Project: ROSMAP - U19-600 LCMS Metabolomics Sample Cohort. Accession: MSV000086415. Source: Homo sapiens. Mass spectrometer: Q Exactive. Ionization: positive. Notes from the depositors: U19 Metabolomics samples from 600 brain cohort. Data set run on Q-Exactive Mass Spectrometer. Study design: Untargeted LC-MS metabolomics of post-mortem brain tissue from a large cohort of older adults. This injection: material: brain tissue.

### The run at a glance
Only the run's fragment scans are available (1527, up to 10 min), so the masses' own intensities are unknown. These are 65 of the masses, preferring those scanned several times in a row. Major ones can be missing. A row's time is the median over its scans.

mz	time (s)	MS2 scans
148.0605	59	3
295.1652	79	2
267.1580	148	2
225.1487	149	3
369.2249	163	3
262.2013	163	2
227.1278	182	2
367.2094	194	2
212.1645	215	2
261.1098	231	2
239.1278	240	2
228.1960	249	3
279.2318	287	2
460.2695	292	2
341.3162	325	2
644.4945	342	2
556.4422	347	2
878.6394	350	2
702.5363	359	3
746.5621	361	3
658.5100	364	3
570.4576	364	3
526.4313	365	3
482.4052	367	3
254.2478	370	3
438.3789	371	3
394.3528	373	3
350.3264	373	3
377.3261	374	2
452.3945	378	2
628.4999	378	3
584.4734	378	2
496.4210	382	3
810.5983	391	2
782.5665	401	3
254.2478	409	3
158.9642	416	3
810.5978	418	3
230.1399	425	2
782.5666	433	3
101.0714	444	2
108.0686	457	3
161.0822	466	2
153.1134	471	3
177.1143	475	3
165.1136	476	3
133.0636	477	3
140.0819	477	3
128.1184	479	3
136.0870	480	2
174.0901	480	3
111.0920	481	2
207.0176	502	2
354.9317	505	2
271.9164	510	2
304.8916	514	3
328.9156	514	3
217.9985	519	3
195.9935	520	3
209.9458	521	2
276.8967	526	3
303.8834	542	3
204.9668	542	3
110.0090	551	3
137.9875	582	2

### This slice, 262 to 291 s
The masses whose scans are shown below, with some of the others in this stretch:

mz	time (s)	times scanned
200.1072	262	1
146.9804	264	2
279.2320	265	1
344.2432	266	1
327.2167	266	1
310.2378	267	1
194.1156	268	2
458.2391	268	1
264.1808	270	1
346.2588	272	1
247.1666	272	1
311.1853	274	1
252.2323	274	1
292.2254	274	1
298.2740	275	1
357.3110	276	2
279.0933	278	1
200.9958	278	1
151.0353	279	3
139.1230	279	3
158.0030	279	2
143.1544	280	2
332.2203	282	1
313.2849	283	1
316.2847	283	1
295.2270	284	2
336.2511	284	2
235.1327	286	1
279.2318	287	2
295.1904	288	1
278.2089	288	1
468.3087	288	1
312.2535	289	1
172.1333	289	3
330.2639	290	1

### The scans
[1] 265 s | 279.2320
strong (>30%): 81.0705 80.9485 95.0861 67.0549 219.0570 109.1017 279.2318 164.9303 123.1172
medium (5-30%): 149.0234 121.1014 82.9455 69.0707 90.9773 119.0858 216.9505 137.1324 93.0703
Tentatively the lipid FA 18:2;O (C18H32O3, [M+H-H2O]+). (p = 0.53)

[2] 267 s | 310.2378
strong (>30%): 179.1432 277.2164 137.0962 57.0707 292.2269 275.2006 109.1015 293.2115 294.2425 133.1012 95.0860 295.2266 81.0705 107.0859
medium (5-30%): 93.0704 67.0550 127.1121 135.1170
Ion formula probably C18H32NO3+. (p = 0.81)

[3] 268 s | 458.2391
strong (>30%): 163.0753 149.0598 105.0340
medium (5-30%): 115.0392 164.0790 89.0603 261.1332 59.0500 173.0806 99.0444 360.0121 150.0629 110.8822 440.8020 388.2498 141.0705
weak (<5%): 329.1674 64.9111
Ion C22H36NO9+, likely [M+NH4]+ of C22H32O9; structure open. (p = 0.92) Likely class: Benzene and substituted derivatives.

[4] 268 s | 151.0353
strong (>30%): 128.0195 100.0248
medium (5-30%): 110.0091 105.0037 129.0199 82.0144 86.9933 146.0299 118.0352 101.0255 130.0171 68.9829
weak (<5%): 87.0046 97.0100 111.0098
Reads as magnesium adduct ion (MgC5H7N2O2+). (p = 0.79)

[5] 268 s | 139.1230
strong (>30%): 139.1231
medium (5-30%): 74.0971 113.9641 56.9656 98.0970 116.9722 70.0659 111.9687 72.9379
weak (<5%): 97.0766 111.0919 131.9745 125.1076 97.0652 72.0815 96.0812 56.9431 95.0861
Neutral losses: C2H4 to 111.0919, C3H6 to 97.0766. Ion formula probably C8H15N2+. This spectrum alone may not be enough to confirm it.

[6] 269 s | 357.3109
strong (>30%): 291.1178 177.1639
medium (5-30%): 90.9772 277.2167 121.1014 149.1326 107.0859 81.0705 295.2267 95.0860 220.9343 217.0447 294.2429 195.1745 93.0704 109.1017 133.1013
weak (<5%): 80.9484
Ion formula probably C20H41N2O3+. Another ion of the same compound would help confirm this. Much of the strong signal is not assigned to this ion.

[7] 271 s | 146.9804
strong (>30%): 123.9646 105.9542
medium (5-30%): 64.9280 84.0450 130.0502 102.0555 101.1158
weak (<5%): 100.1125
Reads as inorganic or metal-containing ion. (p = 0.80)

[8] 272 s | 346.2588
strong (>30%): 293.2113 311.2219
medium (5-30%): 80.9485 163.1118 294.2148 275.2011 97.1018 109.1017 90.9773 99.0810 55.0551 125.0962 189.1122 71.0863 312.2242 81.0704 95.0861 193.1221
Ion C18H36NO5+, likely [M+NH4]+ of C18H32O5; structure open. (p = 0.95)

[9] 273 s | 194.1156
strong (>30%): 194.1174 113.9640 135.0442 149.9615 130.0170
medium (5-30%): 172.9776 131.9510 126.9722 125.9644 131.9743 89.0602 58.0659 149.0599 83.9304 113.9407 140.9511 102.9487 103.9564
Reads as inorganic or metal-containing ion. This scan alone may not settle the call. (p = 0.78)

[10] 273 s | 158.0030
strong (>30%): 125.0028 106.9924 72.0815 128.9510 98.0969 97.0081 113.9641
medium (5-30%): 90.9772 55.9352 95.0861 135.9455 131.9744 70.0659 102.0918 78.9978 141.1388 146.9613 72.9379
No formula scored well. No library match.

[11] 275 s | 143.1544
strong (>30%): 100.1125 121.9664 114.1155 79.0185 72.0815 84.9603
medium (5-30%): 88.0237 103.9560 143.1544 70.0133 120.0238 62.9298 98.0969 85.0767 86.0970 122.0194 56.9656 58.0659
Neutral losses: C2H7N to 98.0969. Composition C8H19N2+; not identified further. Much of the strong signal is not assigned to this ion.

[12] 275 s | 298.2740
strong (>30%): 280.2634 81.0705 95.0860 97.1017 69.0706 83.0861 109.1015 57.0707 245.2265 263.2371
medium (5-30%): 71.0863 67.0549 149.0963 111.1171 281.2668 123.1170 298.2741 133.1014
Composition C18H36NO2+; not identified further. (p = 1.00)

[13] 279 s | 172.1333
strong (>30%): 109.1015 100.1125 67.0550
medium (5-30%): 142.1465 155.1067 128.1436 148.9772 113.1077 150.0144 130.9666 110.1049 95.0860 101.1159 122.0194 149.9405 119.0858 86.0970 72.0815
Composition C9H18NO2+; not identified further. (p = 1.00)

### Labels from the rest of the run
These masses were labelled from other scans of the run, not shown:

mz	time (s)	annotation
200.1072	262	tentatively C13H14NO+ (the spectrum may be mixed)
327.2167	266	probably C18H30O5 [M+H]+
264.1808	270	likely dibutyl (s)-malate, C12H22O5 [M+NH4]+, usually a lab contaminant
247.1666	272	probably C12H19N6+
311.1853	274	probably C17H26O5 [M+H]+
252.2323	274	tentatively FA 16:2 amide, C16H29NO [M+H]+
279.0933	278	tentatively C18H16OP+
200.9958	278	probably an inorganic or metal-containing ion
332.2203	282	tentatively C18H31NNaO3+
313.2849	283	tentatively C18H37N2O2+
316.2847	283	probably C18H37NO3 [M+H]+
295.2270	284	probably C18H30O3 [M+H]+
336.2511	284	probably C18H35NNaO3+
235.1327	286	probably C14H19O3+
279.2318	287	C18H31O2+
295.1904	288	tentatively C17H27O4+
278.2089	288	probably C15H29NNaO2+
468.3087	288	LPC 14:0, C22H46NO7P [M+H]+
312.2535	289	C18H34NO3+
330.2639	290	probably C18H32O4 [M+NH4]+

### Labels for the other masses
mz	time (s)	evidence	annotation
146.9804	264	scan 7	probably an inorganic or metal-containing ion
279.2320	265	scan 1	tentatively FA 18:2;O, C18H32O3 [M+H-H2O]+
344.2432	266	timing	probably [M+NH4]+ of the molecule that gives 327.2167 (C18H30O5)
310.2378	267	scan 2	tentatively C18H32NO3+
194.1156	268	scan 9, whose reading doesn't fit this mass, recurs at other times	unknown (perhaps background, or a peak's tail)
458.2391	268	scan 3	probably C22H32O9 [M+NH4]+
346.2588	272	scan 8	probably C18H32O5 [M+NH4]+
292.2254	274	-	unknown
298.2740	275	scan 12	C18H36NO2+
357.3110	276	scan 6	tentatively C20H41N2O3+ (the spectrum may be mixed)
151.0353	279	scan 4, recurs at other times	probably a magnesium adduct ion (perhaps background, or a peak's tail)
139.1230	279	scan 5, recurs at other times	tentatively C8H15N2+ (perhaps background, or a peak's tail)
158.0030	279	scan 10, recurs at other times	unknown (perhaps background, or a peak's tail)
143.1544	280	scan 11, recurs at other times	probably C8H19N2+ (the spectrum may be mixed) (perhaps background, or a peak's tail)
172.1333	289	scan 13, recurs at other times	C9H18NO2+ (perhaps background, or a peak's tail)

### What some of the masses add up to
- At 266 s, 2 masses probably come from one molecule, C18H30O5: 327.2167 [M+H]+ and 344.2432 [M+NH4]+.